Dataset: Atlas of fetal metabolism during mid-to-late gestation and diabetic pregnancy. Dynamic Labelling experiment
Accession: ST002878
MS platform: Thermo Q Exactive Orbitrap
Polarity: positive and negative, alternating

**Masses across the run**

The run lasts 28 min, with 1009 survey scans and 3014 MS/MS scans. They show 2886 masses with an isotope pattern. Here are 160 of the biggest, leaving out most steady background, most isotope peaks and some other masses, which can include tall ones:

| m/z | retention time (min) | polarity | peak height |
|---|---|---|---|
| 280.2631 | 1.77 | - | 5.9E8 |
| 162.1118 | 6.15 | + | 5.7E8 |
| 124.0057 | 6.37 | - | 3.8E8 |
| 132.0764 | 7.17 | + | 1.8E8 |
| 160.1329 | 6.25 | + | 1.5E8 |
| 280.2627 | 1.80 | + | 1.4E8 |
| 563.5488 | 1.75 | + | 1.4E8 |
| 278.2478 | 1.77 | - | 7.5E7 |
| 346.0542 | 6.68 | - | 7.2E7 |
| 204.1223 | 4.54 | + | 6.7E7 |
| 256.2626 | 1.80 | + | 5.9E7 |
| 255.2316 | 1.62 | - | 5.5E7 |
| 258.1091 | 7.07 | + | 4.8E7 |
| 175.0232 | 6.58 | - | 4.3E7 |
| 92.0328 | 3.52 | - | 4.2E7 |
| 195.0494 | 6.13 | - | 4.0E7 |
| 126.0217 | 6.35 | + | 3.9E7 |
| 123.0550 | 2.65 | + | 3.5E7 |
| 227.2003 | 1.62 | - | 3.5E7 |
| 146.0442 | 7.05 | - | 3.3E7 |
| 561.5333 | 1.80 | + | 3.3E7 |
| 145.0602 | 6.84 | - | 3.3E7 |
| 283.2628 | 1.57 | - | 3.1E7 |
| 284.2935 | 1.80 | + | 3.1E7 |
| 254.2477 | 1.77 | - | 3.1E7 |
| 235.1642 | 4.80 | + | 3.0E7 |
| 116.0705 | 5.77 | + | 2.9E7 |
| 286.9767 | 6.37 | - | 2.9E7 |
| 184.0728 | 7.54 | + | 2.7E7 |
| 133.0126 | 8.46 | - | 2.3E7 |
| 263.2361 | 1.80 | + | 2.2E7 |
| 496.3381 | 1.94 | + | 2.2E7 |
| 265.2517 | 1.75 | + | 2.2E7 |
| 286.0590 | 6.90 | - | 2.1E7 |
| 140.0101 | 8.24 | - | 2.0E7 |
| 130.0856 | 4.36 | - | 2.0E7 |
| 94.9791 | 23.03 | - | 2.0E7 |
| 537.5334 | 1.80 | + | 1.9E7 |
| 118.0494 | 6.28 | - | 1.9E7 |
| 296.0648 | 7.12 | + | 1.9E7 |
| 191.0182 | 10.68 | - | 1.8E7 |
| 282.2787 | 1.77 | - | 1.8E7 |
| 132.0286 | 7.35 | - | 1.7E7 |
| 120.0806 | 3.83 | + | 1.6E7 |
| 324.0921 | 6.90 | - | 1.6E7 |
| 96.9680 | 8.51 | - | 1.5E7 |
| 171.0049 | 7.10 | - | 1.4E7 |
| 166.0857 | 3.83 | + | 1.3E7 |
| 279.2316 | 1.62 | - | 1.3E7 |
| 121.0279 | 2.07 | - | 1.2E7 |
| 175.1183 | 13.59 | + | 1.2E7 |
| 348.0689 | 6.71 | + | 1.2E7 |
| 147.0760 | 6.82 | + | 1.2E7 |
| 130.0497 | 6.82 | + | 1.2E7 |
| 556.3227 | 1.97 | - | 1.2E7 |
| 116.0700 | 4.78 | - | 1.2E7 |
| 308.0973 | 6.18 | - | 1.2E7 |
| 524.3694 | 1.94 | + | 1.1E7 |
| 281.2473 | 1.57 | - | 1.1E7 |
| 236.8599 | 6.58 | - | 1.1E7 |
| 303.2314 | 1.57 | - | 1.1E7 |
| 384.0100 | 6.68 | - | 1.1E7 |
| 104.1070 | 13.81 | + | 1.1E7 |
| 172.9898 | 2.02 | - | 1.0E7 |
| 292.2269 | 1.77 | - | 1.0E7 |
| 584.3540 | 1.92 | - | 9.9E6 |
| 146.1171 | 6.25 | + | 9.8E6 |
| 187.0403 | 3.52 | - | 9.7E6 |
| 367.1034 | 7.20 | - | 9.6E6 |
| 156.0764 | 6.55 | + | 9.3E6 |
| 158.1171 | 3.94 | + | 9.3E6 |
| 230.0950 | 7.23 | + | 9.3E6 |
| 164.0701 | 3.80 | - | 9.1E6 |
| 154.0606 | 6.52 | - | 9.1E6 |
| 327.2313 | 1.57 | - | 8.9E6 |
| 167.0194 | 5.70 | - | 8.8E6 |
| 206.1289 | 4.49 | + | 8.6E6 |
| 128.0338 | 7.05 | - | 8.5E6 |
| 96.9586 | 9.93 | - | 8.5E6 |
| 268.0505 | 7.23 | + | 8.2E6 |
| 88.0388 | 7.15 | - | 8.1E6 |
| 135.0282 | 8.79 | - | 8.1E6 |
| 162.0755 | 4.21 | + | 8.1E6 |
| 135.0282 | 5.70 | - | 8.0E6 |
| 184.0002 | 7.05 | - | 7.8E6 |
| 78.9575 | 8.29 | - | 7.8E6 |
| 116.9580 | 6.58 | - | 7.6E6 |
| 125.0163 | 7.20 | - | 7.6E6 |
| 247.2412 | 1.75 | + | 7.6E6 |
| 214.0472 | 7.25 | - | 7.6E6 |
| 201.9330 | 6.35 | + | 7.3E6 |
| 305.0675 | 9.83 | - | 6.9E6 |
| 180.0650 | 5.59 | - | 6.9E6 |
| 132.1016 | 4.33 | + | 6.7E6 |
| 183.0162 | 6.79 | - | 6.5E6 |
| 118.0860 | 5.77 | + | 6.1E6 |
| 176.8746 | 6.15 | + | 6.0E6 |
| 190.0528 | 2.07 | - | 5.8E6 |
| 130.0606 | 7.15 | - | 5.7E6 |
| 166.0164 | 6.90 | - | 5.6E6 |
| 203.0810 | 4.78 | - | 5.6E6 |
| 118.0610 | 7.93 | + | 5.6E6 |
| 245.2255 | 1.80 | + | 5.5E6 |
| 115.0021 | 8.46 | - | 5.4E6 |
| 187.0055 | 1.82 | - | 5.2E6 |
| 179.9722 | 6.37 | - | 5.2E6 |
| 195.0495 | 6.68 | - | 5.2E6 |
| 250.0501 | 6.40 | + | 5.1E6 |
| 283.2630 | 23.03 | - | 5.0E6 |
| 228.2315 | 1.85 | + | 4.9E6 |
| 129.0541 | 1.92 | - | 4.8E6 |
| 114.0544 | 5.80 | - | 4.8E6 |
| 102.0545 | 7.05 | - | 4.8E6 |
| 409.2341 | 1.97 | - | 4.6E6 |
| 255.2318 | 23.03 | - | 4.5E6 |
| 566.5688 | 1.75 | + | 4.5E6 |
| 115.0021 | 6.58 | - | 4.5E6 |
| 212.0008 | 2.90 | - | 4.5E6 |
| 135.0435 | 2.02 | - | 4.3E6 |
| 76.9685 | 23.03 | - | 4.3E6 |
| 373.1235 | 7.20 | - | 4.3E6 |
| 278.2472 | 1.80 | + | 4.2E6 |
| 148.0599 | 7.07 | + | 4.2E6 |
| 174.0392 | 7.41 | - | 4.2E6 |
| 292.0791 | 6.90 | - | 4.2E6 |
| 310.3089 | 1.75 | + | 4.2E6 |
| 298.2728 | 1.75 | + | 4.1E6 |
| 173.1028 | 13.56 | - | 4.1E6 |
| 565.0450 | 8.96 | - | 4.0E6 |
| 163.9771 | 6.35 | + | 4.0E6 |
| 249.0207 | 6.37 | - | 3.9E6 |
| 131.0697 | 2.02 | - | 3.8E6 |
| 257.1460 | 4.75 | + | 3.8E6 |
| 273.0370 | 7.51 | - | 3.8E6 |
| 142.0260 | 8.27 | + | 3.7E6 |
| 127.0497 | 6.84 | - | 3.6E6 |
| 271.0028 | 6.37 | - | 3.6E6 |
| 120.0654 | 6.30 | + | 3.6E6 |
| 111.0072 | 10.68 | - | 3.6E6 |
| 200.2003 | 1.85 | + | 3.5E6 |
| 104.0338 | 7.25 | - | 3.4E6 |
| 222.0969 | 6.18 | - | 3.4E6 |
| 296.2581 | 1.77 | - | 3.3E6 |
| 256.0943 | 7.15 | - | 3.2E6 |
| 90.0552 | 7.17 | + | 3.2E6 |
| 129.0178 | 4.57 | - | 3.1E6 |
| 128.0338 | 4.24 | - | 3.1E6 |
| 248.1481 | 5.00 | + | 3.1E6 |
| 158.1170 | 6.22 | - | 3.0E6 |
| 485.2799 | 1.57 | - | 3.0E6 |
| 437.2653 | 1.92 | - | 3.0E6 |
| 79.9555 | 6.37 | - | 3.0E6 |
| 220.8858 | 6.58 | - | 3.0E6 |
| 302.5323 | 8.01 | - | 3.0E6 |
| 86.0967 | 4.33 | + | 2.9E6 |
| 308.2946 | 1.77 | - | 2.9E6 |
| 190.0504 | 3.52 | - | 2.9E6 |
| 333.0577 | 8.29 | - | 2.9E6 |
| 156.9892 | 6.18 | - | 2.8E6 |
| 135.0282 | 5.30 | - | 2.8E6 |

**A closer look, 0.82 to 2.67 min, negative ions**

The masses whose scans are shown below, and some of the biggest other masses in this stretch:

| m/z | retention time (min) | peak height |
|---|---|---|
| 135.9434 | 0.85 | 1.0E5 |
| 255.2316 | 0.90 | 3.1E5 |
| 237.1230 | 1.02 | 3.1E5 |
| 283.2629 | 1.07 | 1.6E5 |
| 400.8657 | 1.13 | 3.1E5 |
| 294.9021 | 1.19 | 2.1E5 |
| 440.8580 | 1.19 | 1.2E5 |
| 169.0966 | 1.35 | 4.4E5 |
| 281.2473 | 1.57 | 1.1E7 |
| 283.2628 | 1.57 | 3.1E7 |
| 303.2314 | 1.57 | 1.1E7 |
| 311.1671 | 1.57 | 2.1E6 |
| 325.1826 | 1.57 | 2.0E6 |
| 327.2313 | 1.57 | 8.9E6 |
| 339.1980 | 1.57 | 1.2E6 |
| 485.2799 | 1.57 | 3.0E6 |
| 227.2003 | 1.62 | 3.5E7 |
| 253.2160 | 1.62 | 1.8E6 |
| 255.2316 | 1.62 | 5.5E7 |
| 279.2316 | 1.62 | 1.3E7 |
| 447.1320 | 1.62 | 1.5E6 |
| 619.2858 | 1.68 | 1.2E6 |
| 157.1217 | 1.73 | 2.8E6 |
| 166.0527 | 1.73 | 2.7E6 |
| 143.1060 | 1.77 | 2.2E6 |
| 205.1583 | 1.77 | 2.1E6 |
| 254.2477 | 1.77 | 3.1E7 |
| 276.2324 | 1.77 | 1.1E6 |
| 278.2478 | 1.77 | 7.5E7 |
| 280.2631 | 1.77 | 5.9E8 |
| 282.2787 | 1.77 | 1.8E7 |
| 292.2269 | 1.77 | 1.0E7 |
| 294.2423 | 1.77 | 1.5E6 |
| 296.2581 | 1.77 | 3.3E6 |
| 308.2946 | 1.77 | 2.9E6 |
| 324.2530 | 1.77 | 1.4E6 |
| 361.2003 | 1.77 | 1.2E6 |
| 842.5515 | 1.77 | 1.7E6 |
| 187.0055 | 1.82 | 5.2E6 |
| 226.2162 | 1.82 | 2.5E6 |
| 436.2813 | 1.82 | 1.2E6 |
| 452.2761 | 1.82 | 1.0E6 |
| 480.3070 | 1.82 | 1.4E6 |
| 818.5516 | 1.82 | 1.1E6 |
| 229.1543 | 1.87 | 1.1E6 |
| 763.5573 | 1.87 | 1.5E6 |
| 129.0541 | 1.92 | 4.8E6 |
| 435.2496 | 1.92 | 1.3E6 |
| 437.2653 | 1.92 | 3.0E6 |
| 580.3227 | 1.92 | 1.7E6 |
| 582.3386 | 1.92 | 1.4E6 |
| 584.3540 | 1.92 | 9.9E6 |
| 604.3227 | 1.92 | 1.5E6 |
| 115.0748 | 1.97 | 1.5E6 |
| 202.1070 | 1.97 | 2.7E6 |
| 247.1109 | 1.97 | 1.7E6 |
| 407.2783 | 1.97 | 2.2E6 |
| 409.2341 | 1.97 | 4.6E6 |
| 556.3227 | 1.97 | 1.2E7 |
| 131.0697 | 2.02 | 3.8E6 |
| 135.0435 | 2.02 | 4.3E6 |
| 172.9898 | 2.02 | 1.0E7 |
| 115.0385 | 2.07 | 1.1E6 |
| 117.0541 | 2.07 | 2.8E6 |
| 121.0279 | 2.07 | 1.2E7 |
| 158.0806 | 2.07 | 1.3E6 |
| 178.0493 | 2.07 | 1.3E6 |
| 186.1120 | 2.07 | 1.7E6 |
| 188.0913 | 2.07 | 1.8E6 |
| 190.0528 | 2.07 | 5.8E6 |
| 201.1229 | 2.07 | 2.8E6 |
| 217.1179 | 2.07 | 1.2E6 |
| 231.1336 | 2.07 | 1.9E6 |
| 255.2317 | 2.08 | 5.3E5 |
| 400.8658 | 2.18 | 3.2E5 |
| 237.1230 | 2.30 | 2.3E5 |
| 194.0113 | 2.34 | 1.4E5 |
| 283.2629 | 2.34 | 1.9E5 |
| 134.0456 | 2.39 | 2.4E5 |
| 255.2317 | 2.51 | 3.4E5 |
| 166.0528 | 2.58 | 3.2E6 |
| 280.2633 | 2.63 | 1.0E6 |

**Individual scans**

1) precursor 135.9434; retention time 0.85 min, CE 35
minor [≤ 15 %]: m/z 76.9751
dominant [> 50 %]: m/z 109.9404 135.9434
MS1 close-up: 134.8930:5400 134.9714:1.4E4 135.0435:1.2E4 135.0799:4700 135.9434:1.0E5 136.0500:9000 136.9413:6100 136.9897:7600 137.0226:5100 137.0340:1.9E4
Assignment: Likely inorganic or metal-containing ion.

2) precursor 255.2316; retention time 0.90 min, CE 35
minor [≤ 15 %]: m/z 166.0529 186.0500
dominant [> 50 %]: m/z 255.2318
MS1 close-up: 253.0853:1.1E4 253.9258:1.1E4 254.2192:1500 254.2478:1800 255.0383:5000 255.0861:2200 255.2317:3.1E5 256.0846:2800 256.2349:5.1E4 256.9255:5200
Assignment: Composition C16H31O2-; not identified further. A better scan would help confirm this.

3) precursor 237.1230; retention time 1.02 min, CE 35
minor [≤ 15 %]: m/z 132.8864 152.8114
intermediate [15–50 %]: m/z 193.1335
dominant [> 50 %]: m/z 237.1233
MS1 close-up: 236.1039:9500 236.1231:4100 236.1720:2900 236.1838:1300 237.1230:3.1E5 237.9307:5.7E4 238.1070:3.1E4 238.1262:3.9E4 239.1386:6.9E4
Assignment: Composition C12H17N2O3-; not identified further. A better scan would help confirm this.

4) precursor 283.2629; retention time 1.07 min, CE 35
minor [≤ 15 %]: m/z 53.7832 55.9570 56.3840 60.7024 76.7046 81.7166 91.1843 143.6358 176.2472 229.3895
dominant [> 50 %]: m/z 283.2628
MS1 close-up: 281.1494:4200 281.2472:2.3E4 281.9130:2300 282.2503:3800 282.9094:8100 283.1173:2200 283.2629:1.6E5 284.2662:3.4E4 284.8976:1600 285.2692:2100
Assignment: Composition C18H35O2-; not identified further. A better scan would help confirm this.

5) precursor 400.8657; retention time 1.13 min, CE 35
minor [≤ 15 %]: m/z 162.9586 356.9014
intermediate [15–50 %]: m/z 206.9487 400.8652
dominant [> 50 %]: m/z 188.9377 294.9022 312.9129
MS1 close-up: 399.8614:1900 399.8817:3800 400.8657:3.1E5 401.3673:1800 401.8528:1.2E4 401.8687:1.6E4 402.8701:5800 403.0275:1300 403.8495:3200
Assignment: Likely inorganic or metal-containing ion.

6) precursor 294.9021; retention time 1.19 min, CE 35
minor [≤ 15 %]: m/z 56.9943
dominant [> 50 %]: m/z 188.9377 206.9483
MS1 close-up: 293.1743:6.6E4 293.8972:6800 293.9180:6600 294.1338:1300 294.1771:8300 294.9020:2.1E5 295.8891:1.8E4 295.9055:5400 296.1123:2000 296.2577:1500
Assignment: Likely inorganic or metal-containing ion.

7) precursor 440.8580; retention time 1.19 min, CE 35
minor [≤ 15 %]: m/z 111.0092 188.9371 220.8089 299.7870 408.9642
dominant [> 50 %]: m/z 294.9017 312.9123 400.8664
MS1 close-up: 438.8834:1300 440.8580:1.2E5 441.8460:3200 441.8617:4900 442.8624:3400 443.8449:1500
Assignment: Likely inorganic or metal-containing ion.

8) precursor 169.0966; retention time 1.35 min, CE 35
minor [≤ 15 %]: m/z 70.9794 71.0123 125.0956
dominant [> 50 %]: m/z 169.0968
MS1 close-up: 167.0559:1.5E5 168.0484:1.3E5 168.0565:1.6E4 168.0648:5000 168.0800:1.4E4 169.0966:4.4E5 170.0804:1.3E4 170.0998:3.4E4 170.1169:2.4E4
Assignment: Composition C8H13N2O2-; not identified further. A better scan would help confirm this.

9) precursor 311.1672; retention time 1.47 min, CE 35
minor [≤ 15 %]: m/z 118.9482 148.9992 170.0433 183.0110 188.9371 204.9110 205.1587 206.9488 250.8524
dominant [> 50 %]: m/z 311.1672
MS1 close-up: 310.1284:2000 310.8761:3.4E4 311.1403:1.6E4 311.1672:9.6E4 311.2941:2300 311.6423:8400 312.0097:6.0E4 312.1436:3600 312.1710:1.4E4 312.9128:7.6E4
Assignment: C17H27O3S-; most likely C17H28O3S as [M-H]-. No structure assigned.

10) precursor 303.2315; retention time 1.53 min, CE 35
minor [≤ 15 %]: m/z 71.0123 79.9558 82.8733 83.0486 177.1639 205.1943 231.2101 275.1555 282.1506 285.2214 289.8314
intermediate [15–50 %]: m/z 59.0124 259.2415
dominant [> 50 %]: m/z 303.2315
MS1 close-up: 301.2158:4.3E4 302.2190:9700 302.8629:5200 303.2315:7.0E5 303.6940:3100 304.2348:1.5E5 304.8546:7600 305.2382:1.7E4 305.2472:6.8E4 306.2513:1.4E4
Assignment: Composition C20H31O2-; not identified further. A better scan would help confirm this.

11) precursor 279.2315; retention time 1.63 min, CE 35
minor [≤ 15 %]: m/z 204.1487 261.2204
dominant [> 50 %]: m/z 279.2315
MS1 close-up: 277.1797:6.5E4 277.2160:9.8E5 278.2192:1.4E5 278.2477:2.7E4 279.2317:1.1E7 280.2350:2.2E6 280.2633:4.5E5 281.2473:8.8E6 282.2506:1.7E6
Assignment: Composition C18H31O2-; not identified further. A better scan would help confirm this.

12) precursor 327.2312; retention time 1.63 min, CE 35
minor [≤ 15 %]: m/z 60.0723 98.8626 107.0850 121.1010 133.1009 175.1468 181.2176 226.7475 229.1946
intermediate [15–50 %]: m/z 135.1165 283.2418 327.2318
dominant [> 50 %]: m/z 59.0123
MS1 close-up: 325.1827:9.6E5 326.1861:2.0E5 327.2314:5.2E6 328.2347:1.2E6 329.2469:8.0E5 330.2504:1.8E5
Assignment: Composition C22H31O2-; not identified further. A better scan would help confirm this.

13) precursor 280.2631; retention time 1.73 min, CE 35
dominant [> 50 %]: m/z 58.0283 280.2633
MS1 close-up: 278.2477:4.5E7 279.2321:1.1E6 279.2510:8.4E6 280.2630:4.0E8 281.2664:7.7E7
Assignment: C18H34NO-; most likely C18H35NO as [M-H]-. No structure assigned.

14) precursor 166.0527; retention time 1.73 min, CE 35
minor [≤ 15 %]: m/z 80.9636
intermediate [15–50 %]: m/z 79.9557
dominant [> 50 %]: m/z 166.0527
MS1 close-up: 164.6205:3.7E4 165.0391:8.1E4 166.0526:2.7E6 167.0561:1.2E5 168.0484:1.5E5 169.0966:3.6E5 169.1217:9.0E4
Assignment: Likely inorganic or metal-containing ion. A better scan would help confirm this.

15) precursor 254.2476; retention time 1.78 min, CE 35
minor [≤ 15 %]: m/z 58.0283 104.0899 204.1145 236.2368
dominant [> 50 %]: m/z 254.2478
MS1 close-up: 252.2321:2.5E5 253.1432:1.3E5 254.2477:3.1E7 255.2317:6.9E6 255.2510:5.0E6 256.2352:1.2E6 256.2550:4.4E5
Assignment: Composition C16H32NO-; not identified further. A better scan would help confirm this.

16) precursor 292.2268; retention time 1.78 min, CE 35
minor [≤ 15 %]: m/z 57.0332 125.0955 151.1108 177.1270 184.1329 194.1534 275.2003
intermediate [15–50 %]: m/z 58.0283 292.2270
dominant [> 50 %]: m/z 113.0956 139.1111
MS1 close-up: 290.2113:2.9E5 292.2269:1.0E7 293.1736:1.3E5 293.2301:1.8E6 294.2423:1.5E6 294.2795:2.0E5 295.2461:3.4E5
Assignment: Composition C18H30NO2-; not identified further. Much of the strong signal is not assigned to this ion.

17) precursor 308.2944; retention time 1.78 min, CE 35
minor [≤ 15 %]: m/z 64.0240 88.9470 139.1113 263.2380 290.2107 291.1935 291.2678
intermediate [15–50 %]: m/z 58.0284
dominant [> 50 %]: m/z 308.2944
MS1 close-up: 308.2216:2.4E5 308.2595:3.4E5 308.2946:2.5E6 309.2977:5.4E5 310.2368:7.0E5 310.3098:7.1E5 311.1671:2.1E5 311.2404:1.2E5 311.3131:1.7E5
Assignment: Best ion formula, uncertain: C20H38NO-.

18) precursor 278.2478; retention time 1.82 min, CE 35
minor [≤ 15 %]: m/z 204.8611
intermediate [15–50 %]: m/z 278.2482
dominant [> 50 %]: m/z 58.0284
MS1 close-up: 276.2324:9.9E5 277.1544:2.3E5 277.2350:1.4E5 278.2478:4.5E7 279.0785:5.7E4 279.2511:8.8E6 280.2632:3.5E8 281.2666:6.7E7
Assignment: Best ion formula, uncertain: C18H32NO-.

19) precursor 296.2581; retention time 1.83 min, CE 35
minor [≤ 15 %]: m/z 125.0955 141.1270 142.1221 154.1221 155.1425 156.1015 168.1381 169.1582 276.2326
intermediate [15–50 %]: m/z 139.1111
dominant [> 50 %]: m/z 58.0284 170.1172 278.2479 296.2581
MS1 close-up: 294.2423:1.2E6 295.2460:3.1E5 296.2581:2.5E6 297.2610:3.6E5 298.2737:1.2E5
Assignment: Composition C18H34NO2-; not identified further.

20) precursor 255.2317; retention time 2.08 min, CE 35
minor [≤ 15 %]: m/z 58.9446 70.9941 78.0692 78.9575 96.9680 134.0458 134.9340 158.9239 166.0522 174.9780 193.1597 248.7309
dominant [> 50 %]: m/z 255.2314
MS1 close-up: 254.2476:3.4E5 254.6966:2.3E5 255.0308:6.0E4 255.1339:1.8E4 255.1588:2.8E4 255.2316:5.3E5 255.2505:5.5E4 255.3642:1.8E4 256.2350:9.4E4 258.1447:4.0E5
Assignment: C16H31O2-; most likely C16H32O2 as [M-H]-. No structure assigned.

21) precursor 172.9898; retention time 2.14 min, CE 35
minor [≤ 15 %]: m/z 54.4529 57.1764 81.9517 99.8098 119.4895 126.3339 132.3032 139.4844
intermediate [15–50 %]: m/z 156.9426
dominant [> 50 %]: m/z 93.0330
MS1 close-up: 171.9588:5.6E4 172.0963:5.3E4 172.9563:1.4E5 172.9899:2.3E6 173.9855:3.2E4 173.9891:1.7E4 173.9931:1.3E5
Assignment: Composition C6H5O4S-; not identified further. A better scan would help confirm this. Much of the strong signal is not assigned to this ion.

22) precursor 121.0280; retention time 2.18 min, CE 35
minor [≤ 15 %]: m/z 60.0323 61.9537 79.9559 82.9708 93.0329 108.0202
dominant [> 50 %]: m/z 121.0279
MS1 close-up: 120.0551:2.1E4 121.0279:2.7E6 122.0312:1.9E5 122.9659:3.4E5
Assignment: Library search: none. No confident formula. Precursor loses CO to 93.0329. By mass alone: 108.0202 C4H2N3O-.

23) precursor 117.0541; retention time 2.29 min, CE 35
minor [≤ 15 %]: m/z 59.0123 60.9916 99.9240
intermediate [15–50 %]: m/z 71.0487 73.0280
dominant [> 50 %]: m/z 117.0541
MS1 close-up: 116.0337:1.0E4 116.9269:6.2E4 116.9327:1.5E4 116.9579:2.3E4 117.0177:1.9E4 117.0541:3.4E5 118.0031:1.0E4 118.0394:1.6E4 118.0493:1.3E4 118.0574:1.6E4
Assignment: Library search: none. No confident formula. Precursor loses CH2O2 to 71.0487, C4H8 to 60.9916.

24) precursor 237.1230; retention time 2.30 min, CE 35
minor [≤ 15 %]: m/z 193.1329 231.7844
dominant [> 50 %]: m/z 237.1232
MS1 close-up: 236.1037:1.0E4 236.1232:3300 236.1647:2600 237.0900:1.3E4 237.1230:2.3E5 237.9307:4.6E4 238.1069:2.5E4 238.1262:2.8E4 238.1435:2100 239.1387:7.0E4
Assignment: Best ion formula, uncertain: C12H17N2O3-. A better scan would help confirm this.

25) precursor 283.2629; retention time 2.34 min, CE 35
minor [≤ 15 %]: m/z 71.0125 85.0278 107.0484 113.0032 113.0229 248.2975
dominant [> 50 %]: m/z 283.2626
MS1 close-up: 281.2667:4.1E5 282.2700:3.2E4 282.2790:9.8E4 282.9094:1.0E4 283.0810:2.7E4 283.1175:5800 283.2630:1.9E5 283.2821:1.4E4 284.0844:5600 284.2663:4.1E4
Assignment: Best ion formula, uncertain: C18H35O2-.

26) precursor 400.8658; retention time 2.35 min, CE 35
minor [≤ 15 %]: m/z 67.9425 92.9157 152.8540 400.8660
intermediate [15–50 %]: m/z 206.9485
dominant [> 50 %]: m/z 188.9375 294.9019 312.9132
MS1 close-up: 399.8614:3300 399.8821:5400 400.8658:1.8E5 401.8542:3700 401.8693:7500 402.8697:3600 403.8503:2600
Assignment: Likely inorganic or metal-containing ion.

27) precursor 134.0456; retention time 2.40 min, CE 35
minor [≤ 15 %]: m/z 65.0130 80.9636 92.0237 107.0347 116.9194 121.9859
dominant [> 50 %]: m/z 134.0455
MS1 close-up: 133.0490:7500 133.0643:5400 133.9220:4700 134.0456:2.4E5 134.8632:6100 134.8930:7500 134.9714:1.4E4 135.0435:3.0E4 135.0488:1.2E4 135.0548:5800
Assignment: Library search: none. Candidate ion formulas, none certain: C4H8NO4- 0.33. Precursor loses HCN to 107.0347. By mass alone: 107.0347 C3H7O4-.

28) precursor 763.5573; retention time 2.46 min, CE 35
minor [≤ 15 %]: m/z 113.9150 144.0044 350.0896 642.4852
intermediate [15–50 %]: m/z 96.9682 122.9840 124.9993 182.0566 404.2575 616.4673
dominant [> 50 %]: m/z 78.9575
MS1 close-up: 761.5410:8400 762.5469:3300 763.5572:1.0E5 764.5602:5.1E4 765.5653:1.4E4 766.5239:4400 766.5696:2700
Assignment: Best ion formula, uncertain: C40H80N2O9P-.

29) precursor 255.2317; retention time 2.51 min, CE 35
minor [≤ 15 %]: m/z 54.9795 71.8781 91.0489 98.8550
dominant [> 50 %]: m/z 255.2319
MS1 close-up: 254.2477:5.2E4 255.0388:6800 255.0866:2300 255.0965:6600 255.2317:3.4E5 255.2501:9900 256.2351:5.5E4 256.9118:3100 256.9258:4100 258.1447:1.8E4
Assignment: Best ion formula, uncertain: C16H31O2-.

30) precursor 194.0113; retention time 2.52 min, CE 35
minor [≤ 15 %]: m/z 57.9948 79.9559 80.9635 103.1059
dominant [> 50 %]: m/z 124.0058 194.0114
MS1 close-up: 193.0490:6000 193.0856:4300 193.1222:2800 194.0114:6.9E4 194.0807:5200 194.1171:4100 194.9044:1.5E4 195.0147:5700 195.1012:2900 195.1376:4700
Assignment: Probably not a sample metabolite as such: calcium adduct ion, CaC5H9NO3Na-.

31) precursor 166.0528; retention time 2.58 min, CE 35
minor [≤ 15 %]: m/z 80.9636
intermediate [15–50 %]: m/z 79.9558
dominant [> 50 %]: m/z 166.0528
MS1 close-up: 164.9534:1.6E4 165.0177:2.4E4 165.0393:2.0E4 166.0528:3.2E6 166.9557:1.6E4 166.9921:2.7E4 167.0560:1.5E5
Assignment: Composition C5H12NO3S-; not identified further. A better scan would help confirm this.

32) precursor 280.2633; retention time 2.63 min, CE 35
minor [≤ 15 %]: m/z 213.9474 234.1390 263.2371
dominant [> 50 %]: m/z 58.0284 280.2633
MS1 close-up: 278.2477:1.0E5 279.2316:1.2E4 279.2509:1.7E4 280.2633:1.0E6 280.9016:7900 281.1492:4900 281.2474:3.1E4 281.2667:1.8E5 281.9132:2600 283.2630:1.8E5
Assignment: Composition C18H34NO-; not identified further.

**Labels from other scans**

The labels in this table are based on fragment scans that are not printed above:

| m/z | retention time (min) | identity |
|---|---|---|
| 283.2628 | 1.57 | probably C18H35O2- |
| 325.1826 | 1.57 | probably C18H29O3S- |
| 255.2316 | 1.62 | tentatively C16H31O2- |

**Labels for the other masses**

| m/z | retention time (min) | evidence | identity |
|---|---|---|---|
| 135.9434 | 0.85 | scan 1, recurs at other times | probably an inorganic or metal-containing ion (perhaps background, or a peak's tail) |
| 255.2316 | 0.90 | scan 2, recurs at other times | probably C16H31O2- (perhaps background, or a peak's tail) |
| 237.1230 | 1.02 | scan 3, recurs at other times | probably C12H17N2O3- (perhaps background, or a peak's tail) |
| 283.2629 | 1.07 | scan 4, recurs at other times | probably C18H35O2- (perhaps background, or a peak's tail) |
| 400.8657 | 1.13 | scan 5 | probably an inorganic or metal-containing ion |
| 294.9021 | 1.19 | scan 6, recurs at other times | probably an inorganic or metal-containing ion (perhaps background, or a peak's tail) |
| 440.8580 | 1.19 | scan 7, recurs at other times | probably an inorganic or metal-containing ion (perhaps background, or a peak's tail) |
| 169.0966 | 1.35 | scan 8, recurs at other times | probably C8H13N2O2- (perhaps background, or a peak's tail) |
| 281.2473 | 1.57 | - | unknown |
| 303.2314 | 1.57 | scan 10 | probably C20H31O2- |
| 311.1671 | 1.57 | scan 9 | probably C17H28O3S [M-H]- |
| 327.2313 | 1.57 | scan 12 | probably C22H31O2- |
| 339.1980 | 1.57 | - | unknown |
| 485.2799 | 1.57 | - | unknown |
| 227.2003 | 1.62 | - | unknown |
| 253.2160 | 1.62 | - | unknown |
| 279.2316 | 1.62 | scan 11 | probably C18H31O2- |
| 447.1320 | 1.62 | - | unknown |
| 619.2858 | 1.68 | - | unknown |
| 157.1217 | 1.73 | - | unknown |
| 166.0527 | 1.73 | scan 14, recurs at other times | probably an inorganic or metal-containing ion (perhaps background, or a peak's tail) |
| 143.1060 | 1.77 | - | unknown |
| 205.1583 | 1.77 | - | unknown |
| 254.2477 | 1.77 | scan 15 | probably C16H32NO- |
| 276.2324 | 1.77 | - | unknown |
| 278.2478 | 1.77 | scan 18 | tentatively C18H32NO- |
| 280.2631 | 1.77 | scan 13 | probably C18H35NO [M-H]- |
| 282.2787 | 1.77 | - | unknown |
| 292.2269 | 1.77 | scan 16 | probably C18H30NO2- (the spectrum may be mixed) |
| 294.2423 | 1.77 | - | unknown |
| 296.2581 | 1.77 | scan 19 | probably C18H34NO2- |
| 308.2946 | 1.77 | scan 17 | tentatively C20H38NO- |
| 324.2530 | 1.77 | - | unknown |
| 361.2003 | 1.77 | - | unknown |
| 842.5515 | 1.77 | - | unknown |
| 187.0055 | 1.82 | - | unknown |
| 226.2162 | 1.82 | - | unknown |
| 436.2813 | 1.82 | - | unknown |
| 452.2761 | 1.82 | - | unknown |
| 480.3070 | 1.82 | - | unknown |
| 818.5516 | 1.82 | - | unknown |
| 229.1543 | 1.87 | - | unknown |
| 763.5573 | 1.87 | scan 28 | tentatively C40H80N2O9P- |
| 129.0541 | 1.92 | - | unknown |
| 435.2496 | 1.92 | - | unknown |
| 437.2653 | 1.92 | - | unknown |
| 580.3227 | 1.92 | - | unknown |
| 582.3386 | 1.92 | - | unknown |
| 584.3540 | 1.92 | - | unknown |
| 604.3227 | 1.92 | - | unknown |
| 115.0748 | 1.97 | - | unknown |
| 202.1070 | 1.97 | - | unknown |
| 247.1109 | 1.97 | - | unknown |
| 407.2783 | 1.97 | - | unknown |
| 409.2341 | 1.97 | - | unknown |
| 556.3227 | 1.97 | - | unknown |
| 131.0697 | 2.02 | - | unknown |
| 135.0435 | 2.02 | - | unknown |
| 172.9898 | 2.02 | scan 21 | probably C6H5O4S- (the spectrum may be mixed) |
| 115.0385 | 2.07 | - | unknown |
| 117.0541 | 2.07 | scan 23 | unknown |
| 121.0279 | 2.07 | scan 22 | unknown |
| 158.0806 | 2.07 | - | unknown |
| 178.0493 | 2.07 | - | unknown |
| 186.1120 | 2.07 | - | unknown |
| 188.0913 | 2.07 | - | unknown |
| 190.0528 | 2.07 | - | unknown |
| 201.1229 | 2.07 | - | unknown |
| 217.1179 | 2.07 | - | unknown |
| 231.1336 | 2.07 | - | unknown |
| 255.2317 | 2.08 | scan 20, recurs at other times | probably C16H32O2 [M-H]- (perhaps background, or a peak's tail) |
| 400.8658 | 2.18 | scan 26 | probably an inorganic or metal-containing ion |
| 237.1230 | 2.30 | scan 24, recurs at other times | tentatively C12H17N2O3- (perhaps background, or a peak's tail) |
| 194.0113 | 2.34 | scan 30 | probably a calcium adduct ion |
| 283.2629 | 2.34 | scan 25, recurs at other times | tentatively C18H35O2- (perhaps background, or a peak's tail) |
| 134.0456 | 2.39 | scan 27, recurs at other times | unknown (perhaps background, or a peak's tail) |
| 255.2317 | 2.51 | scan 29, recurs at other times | tentatively C16H31O2- (perhaps background, or a peak's tail) |
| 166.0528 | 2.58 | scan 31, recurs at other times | probably C5H12NO3S- (perhaps background, or a peak's tail) |
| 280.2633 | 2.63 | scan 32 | probably C18H34NO- |